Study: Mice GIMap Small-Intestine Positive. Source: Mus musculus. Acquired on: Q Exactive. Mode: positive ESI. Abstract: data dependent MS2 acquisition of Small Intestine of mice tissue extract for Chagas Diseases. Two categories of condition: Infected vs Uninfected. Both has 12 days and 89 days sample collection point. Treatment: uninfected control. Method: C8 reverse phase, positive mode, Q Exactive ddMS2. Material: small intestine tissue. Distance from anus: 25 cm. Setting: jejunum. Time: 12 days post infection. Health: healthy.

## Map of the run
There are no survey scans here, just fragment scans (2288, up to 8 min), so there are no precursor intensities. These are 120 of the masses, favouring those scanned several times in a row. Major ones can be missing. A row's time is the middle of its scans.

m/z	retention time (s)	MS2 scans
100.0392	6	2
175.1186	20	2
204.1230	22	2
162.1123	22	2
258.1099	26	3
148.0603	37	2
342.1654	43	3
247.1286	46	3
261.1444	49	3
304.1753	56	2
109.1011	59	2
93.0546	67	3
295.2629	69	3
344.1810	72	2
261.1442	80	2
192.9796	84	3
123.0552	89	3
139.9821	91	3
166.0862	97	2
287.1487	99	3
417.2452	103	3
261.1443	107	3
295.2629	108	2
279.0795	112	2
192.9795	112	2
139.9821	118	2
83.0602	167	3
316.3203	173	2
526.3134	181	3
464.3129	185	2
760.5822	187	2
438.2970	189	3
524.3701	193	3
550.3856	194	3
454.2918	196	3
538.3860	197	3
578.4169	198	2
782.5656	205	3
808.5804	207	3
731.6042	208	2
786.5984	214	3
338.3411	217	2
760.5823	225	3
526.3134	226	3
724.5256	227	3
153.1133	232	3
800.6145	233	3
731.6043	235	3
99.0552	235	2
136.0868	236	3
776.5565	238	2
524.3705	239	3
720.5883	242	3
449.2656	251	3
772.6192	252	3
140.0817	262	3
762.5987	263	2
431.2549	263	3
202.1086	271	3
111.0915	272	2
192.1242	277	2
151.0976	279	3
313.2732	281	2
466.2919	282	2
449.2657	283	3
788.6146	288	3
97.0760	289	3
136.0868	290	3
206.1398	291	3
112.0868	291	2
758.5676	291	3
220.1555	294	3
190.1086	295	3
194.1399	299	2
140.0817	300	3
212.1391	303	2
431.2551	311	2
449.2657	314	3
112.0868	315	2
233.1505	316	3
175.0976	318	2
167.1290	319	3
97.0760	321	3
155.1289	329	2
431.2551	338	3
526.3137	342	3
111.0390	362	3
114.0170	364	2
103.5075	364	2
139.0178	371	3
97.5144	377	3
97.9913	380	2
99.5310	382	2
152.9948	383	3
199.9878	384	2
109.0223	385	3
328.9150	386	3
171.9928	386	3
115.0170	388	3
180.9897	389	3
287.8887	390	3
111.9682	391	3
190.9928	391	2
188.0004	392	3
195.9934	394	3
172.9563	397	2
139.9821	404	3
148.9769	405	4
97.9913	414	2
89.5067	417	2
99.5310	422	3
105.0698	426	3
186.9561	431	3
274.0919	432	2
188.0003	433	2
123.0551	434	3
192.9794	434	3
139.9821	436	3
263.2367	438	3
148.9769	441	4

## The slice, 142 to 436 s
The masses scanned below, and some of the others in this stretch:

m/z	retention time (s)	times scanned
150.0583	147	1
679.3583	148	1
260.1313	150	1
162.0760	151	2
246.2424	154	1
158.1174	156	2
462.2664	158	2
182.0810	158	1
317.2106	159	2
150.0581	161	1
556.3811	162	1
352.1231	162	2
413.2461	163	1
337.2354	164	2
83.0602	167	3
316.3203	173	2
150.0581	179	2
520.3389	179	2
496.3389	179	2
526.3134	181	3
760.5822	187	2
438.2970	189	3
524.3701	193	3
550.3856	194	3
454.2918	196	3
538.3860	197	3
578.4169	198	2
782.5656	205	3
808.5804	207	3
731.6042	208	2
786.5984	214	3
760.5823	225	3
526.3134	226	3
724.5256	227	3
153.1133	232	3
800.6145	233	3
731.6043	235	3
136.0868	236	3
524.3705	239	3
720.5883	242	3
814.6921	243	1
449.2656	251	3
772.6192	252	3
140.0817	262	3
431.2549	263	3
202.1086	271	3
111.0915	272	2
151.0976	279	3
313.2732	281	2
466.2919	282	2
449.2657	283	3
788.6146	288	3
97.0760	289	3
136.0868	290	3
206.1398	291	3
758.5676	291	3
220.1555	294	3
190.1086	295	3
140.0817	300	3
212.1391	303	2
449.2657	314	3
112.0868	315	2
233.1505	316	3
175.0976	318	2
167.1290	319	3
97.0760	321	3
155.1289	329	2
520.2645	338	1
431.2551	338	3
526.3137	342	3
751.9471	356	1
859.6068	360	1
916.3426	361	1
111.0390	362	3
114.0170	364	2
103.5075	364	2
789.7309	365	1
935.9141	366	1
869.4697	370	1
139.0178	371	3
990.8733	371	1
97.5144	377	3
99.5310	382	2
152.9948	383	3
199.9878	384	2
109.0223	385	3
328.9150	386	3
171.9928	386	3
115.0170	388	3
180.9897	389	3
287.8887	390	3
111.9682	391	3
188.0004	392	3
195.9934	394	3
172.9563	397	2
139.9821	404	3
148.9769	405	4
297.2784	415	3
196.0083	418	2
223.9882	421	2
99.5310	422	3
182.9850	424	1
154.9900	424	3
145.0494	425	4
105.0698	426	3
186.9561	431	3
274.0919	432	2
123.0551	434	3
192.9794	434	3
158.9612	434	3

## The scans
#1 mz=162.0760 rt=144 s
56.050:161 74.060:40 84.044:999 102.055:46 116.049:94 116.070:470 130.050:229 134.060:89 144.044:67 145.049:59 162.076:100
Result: Neutral losses: CH4O (methanol) to 130.050, CH2O2 (formic acid (or H2O + CO)) to 116.070. Neutral formula C6H11NO4 ([M+H]+); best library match Glutamic acid gamma methyl ester, SMILES COC(=O)CCC(N)C(=O)O.

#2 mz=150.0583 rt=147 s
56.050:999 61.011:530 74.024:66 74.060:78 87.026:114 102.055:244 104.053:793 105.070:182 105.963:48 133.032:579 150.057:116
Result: The precursor loses H3N (ammonia) to 133.032, CH2O2 (formic acid (or H2O + CO)) to 104.053. C5H11NO2S, seen as [M+H]+. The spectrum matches Methionine, CSCCC(N)C(=O)O (MSI level 2). (Carboxylic acids and derivatives)

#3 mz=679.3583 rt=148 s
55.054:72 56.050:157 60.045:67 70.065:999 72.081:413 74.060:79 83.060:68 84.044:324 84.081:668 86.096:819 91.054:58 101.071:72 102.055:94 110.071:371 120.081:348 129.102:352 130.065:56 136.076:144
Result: Low-mass fragments fit 110.071 C5H8N3+, 86.096 C5H12N+, 84.081 C5H10N+, 72.081 C4H10N+, 70.065 C4H8N+. Often a marker: 110.071 (histidine immonium), 86.096 (leucine or isoleucine immonium), 84.081 (lysine or pipecolate immonium); isomers are possible. Ranked ion formulas (unconfirmed): C38H51N2O9+, score 0.10.

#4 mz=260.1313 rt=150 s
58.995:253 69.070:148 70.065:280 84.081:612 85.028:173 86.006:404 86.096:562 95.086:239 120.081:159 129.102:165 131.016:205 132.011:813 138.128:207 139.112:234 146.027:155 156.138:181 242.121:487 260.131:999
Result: Fragments: 242.121 C12H20NO2S+, 132.011 C4H6NO2S+, 86.096 C5H12N+, 84.081 C5H10N+. Ion formula probably C12H22NO3S+.

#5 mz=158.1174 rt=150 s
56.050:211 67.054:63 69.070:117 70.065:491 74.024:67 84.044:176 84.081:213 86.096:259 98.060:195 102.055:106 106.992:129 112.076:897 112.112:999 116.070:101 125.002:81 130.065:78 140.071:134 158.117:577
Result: Ion formula C8H16NO2+; adduct and structure open.

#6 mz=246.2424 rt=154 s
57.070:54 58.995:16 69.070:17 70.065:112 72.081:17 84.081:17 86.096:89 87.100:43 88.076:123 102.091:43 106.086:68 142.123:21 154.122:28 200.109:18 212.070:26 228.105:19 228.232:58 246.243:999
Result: Assigned product ions: 228.232 C14H30NO+, 69.070 C5H9+, 57.070 C4H9+. Ion formula C14H32NO2+; adduct and structure open. Likely class: Fatty Acyls.

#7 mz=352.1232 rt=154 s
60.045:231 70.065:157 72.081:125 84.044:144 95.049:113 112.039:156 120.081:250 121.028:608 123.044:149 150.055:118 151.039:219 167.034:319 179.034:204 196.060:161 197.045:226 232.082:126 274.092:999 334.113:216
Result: Fragment formulas: 274.092 C11H16NO7+, 167.034 C8H7O4+, 121.028 C7H5O2+. Level 3: related to the [M+H]+ ion of Aceneuramic acid, CC(=O)NC(C(O)CC(=O)C(=O)O)C(O)C(O)C(O)CO, with +C2H2O (+42.0106 Da). That gives C13H21NO10 ([M+H]+). Suggests an acetyl group added. Treat the relationship as a lead only.

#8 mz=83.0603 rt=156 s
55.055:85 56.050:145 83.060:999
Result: C4H7N2+; most likely C4H6N2 as [M+H]+. No structure assigned.
Structure candidates for C4H6N2 [M+H]+, most likely first:
- Fomepizole, Cc1cn[nH]c1, p=31%
- 4-methylimidazole, Cc1cnc[nH]1, p=5%
- N-methylpyrazole, Cn1cccn1, p=4%
- 5-methyl-1H-pyrazole, Cc1ccn[nH]1, p=3%
- 1-Methylimidazole, Cn1ccnc1, p=3%
- none of these, p=54%

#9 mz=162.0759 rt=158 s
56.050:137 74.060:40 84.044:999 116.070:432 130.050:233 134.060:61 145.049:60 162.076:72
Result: The precursor loses H3N (ammonia) to 145.049, CH4O (methanol) to 130.050, CH2O2 (formic acid (or H2O + CO)) to 116.070. Neutral formula C6H11NO4 ([M+H]+); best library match Glutamic acid gamma methyl ester, SMILES COC(=O)CCC(N)C(=O)O.

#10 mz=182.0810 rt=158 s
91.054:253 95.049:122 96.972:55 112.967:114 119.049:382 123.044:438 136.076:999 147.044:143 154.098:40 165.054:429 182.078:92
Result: Peaks explained: 165.054 C9H9O3+, 147.044 C9H7O2+, 136.076 C8H10NO+, 123.044 C7H7O2+, 119.049 C8H7O+, 91.054 C7H7+. Ion formula C9H12NO3+; adduct and structure open. Likely class: Carboxylic acids and derivatives.

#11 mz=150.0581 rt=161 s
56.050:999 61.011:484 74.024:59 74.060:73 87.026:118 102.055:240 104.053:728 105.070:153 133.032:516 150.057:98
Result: Neutral losses: H3N (ammonia) to 133.032, CH2O2 (formic acid (or H2O + CO)) to 104.053, CH4S (methanethiol) to 102.055. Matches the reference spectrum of Methionine. Formula C5H11NO2S, ion [M+H]+, structure C(N)(CCSC)C(=O)O. Class: Organic acids and derivatives > Carboxylic acids and derivatives.

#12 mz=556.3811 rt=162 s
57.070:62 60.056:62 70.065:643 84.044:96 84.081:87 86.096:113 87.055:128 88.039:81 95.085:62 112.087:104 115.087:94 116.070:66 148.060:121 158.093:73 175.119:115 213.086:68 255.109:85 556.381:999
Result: Fragment formulas: 175.119 C6H15N4O2+, 148.060 C5H10NO4+, 87.055 C3H7N2O+, 70.065 C4H8N+. C26H50N7O6+; most likely C26H49N7O6 as [M+H]+. No structure assigned.
Structure candidates for C26H49N7O6 [M+H]+, most likely first:
- CCCCCCCCCCCCCC(=O)NCC(=O)NC(CC(N)=O)C(=O)NC(CCCNC(=N)N)C(=O)O (in silico), p=11%
- none of these, p=89%

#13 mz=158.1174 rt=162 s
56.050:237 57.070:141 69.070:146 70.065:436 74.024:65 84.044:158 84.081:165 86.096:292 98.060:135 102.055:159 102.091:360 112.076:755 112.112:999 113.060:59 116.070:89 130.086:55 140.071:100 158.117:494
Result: Assigned product ions: 112.112 C7H14N+, 112.076 C6H10NO+, 70.065 C4H8N+. Ion formula C8H16NO2+; adduct and structure open.

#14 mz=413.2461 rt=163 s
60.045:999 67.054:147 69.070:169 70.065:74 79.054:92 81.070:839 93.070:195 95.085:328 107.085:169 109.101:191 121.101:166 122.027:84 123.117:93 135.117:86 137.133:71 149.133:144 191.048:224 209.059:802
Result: Fragments: 81.070 C6H9+, 60.045 C2H6NO+. C21H37N2O4S+; most likely C21H36N2O4S as [M+H]+. No structure assigned.
Structure candidates for C21H36N2O4S [M+H]+, most likely first:
- CC(C)=CCCC(C)=CCCC(C)=CCSCC(NC(=O)C(N)CO)C(=O)O (in silico), p=21%
- none of these, p=79%

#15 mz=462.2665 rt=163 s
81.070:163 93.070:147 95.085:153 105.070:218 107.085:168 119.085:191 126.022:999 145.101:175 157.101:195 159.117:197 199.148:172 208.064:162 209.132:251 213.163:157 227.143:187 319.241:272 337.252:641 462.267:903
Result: Assigned ions: 337.252 C24H33O+, 319.241 C24H31+, 209.132 C16H17+, 159.117 C12H15+, 126.022 C2H8NO3S+, 105.070 C8H9+. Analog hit: Taurocholic acid | CC(CCC(=O)NCCS(=O)(=O)O)C1CCC2C3C(O)CC4CC(O)CCC4(C)C3CC(O)C12C | [M+H-2H2O]+ | delta -18.0106 | -H2O. Ion formula C26H40NO4S+.

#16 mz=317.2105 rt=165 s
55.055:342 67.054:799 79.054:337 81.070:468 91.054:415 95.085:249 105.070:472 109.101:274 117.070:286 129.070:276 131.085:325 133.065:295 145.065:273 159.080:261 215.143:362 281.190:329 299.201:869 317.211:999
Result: Peaks explained: 299.201 C20H27O2+, 105.070 C8H9+, 67.054 C5H7+. Neutral formula C20H30O4 ([M+H-H2O]+); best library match prostaglandin J2, SMILES CCCCCC(O)C=CC1=C(C=CCCCCC(=O)O)CCC1=O.

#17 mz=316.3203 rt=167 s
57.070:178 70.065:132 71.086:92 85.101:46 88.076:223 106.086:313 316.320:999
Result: Assigned product ions: 85.101 C6H13+, 71.086 C5H11+, 57.070 C4H9+. Ion formula C19H42NO2+; adduct and structure open.

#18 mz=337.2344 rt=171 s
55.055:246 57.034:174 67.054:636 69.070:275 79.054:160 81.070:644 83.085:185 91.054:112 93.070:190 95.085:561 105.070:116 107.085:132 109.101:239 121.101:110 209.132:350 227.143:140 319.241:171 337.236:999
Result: Ion formula C18H34NaO4+; adduct and structure open. This ion alone may not settle the call.

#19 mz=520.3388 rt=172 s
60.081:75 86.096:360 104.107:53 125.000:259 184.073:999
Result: Assigned ions: 184.073 C5H15NO4P+, 125.000 C2H6O4P+, 86.096 C5H12N+, 60.081 C3H10N+. LPC 18:2, C26H50NO7P, [M+H]+; lysophosphatidylcholine by its class-specific fragments.

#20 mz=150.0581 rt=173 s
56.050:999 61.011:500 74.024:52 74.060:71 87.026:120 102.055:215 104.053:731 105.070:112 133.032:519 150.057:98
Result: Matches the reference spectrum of Methionine. Formula C5H11NO2S, ion [M+H]+, structure CSCCC(N)C(=O)O. Belongs to Organic acids and derivatives > Carboxylic acids and derivatives.

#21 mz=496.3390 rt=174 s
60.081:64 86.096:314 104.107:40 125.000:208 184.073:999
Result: Fragments: 184.073 C5H15NO4P+, 125.000 C2H6O4P+, 86.096 C5H12N+, 60.081 C3H10N+. LPC 16:0, C24H50NO7P, [M+H]+; lysophosphatidylcholine by its class-specific fragments. Branching and the place of the chain on the backbone are not determined.

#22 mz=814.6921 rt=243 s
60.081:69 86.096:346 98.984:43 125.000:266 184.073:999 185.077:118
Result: Low-mass fragments fit 86.096 C5H12N+, 60.081 C3H10N+.

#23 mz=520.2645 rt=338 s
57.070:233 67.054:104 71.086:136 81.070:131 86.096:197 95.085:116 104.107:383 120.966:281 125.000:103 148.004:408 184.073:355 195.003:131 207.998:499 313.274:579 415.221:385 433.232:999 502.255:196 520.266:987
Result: Losses from the precursor: H2O to 502.255. Peaks explained: 433.232 C19H39NaO7P+, 415.221 C19H37NaO6P+, 313.274 C19H37O3+, 207.998 C3H8NNaO6P+, 104.107 C5H14NO+, 57.070 C4H9+. A weak lead: LPS 16:0, C22H44NO9P, [M+Na]+.

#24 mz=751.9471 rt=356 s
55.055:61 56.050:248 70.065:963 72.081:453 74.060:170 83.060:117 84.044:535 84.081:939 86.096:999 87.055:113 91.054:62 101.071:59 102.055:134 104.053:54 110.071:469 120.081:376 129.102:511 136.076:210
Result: Low-mass fragments fit 129.102 C6H13N2O+, 86.096 C5H12N+, 84.081 C5H10N+, 84.044 C4H6NO+, 70.065 C4H8N+. Often a marker: 86.096 (leucine or isoleucine immonium), 84.081 (lysine or pipecolate immonium), 84.044 (glutamate or glutamine fragment); isomers are possible.

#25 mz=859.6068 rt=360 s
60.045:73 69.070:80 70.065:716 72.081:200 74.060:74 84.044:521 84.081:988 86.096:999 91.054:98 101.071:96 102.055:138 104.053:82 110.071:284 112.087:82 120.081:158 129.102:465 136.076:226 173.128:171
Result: Low-mass fragments fit 129.102 C6H13N2O+, 86.096 C5H12N+, 84.081 C5H10N+, 84.044 C4H6NO+, 70.065 C4H8N+. Often a marker: 86.096 (leucine or isoleucine immonium), 84.081 (lysine or pipecolate immonium), 84.044 (glutamate or glutamine fragment); isomers are possible.

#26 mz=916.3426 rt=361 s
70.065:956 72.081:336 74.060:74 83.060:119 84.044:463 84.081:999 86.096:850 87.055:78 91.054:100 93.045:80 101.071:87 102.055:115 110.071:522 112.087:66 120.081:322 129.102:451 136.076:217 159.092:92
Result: Low-mass fragments fit 110.071 C5H8N3+, 86.096 C5H12N+, 84.081 C5H10N+, 84.044 C4H6NO+, 70.065 C4H8N+. Often a marker: 110.071 (histidine immonium), 86.096 (leucine or isoleucine immonium), 84.081 (lysine or pipecolate immonium); isomers are possible.

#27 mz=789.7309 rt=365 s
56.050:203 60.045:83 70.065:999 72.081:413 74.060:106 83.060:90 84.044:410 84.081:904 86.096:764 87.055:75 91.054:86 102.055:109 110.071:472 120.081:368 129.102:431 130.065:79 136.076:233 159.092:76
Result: Low-mass fragments fit 129.102 C6H13N2O+, 110.071 C5H8N3+, 86.096 C5H12N+, 84.081 C5H10N+, 70.065 C4H8N+. Often a marker: 110.071 (histidine immonium), 86.096 (leucine or isoleucine immonium), 84.081 (lysine or pipecolate immonium); isomers are possible.

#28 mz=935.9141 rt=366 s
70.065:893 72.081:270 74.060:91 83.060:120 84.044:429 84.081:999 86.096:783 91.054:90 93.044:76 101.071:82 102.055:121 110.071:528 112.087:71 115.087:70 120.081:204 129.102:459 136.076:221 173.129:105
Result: Low-mass fragments fit 129.102 C6H13N2O+, 110.071 C5H8N3+, 86.096 C5H12N+, 84.081 C5H10N+, 70.065 C4H8N+. Often a marker: 110.071 (histidine immonium), 86.096 (leucine or isoleucine immonium), 84.081 (lysine or pipecolate immonium); isomers are possible.

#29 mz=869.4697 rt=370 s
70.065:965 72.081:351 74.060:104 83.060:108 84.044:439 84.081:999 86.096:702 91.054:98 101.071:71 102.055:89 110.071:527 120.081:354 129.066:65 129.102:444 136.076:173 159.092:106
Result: Low-mass fragments fit 129.102 C6H13N2O+, 110.071 C5H8N3+, 86.096 C5H12N+, 84.081 C5H10N+, 70.065 C4H8N+. Often a marker: 110.071 (histidine immonium), 86.096 (leucine or isoleucine immonium), 84.081 (lysine or pipecolate immonium); isomers are possible.

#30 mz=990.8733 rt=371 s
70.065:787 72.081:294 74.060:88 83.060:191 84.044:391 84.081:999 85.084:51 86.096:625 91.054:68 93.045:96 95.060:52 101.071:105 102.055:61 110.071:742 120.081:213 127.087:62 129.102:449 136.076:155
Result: Low-mass fragments fit 129.102 C6H13N2O+, 110.071 C5H8N3+, 86.096 C5H12N+, 84.081 C5H10N+, 70.065 C4H8N+. Often a marker: 110.071 (histidine immonium), 86.096 (leucine or isoleucine immonium), 84.081 (lysine or pipecolate immonium); isomers are possible.

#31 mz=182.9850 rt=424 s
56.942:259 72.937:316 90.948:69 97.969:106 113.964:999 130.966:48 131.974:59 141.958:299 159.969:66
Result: Likely inorganic or metal-containing ion.

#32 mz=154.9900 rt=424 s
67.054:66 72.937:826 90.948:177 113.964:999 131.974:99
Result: Likely inorganic or metal-containing ion.

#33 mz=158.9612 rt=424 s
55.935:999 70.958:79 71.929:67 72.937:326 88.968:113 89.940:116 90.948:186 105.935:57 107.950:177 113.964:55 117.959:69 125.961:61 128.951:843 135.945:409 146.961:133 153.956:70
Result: Likely inorganic or metal-containing ion.

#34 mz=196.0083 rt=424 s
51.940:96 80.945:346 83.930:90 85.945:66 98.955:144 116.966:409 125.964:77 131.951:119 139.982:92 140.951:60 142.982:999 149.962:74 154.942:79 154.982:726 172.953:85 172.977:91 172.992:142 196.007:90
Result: Likely inorganic or metal-containing ion.

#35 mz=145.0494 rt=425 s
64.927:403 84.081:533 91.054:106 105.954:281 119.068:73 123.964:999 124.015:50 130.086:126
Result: Low-mass fragments fit 91.054 C7H7+.

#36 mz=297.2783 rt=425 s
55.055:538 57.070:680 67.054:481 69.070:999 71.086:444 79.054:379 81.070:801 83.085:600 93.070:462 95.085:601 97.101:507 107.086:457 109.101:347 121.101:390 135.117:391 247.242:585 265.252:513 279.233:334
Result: Losses from the precursor: CH4O to 265.252. Assigned product ions: 247.242 C18H31+, 95.085 C7H11+, 83.085 C6H11+, 81.070 C6H9+, 69.070 C5H9+, 57.070 C4H9+. A weak lead: FA 18:1 methyl ester, C19H36O2, [M+H]+.

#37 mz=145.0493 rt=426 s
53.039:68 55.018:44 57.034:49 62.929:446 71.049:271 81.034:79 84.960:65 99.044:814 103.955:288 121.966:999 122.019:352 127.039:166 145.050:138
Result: Losses from the precursor: H2O to 127.039, CH2O2 to 99.044, C2H2O3 to 71.049. Ion formula C6H9O4+; adduct and structure open. Much of the strong signal is not assigned to this ion.

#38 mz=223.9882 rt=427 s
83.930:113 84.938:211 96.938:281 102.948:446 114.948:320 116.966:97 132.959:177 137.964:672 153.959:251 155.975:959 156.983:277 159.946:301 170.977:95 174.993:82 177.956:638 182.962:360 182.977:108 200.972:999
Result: Likely inorganic or metal-containing ion.

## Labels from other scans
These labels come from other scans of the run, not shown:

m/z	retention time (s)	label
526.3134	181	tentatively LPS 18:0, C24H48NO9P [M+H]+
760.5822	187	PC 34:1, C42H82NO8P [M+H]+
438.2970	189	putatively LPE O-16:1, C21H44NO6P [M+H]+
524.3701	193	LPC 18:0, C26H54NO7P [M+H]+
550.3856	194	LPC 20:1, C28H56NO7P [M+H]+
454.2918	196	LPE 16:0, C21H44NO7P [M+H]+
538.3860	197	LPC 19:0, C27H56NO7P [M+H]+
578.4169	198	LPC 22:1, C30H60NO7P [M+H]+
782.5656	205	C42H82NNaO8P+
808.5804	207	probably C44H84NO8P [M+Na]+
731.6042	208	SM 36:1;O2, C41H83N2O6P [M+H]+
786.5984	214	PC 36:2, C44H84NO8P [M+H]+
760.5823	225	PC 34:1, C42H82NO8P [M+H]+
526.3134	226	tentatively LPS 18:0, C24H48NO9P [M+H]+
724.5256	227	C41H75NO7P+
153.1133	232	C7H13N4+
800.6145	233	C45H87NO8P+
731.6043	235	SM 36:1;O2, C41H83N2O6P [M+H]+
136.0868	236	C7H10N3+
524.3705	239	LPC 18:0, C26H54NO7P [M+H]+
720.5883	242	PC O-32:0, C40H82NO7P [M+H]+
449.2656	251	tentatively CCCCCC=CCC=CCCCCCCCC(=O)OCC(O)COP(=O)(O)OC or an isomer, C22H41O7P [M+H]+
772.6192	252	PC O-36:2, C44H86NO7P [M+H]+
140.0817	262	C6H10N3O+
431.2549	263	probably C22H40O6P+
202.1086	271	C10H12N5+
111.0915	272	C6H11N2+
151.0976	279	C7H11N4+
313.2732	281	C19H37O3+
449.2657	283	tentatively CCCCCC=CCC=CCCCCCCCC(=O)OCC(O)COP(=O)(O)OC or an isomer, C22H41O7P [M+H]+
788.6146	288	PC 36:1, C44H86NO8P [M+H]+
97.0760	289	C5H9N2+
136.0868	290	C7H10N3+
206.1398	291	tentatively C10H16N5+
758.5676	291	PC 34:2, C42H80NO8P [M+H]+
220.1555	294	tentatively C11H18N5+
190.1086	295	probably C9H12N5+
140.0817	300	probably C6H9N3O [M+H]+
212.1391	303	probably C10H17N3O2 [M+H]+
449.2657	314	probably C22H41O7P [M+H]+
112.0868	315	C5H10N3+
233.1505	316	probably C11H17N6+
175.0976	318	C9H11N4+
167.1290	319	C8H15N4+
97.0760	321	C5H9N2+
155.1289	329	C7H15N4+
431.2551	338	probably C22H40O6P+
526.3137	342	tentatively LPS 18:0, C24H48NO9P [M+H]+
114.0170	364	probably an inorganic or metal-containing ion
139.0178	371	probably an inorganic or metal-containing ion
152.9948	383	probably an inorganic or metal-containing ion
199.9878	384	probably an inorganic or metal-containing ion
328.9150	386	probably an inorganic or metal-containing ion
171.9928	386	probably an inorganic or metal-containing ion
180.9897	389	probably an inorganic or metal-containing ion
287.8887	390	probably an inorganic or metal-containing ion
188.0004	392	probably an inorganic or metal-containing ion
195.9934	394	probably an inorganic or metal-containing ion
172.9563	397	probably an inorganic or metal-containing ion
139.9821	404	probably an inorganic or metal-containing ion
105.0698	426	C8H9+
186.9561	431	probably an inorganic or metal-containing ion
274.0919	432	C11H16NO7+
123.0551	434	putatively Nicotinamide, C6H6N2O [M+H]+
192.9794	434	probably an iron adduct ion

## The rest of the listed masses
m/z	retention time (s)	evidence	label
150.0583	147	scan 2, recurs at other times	putatively Methionine, C5H11NO2S [M+H]+ (perhaps background, or a peak's tail)
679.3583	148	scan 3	not assigned
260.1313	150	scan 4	tentatively C12H22NO3S+
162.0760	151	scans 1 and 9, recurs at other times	putatively Glutamic acid gamma methyl ester, C6H11NO4 [M+H]+ (perhaps background, or a peak's tail)
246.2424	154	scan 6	C14H32NO2+
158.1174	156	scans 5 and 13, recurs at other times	C8H16NO2+ (perhaps background, or a peak's tail)
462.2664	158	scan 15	C26H40NO4S+
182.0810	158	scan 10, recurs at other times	C9H12NO3+ (perhaps background, or a peak's tail)
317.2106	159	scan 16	putatively prostaglandin J2, C20H30O4 [M+H-H2O]+
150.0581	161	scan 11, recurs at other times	putatively Methionine, C5H11NO2S [M+H]+ (perhaps background, or a peak's tail)
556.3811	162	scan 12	probably C26H49N7O6 [M+H]+
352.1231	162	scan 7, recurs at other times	probably C13H21NO10 [M+H]+ (perhaps background, or a peak's tail)
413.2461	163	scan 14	probably C21H36N2O4S [M+H]+
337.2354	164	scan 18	probably C18H34NaO4+
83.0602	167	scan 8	probably C4H6N2 [M+H]+
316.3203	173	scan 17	C19H42NO2+
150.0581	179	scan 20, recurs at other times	putatively Methionine, C5H11NO2S [M+H]+ (perhaps background, or a peak's tail)
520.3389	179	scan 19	LPC 18:2, C26H50NO7P [M+H]+
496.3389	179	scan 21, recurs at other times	LPC 16:0, C24H50NO7P [M+H]+ (perhaps background, or a peak's tail)
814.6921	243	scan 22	not assigned
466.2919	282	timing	probably [M+NH4]+ of the molecule that gives 449.2657 (tentatively CCCCCC=CCC=CCCCCCCCC(=O)OCC(O)COP(=O)(O)OC or an isomer)
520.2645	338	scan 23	tentatively LPS 16:0, C22H44NO9P [M+Na]+
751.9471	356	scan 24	not assigned
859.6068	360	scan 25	not assigned
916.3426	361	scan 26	not assigned
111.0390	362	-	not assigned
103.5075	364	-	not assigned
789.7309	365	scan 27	not assigned
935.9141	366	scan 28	not assigned
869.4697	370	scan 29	not assigned
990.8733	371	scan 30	not assigned
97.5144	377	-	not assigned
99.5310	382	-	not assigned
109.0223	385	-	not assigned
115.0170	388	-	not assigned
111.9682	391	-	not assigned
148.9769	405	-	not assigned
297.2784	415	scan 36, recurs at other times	tentatively FA 18:1 methyl ester, C19H36O2 [M+H]+ (perhaps background, or a peak's tail)
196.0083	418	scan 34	probably an inorganic or metal-containing ion
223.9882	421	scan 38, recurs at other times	probably an inorganic or metal-containing ion (perhaps background, or a peak's tail)
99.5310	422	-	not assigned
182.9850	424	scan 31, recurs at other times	probably an inorganic or metal-containing ion (perhaps background, or a peak's tail)
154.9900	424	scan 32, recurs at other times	probably an inorganic or metal-containing ion (perhaps background, or a peak's tail)
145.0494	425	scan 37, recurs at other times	probably C6H9O4+ (the spectrum may be mixed) (perhaps background, or a peak's tail)
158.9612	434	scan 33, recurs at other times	probably an inorganic or metal-containing ion (perhaps background, or a peak's tail)

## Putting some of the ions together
- At 283 s, 2 masses probably come from one molecule, tentatively CCCCCC=CCC=CCCCCCCCC(=O)OCC(O)COP(=O)(O)OC or an isomer (C22H41O7P): 449.2657 [M+H]+ and 466.2919 [M+NH4]+.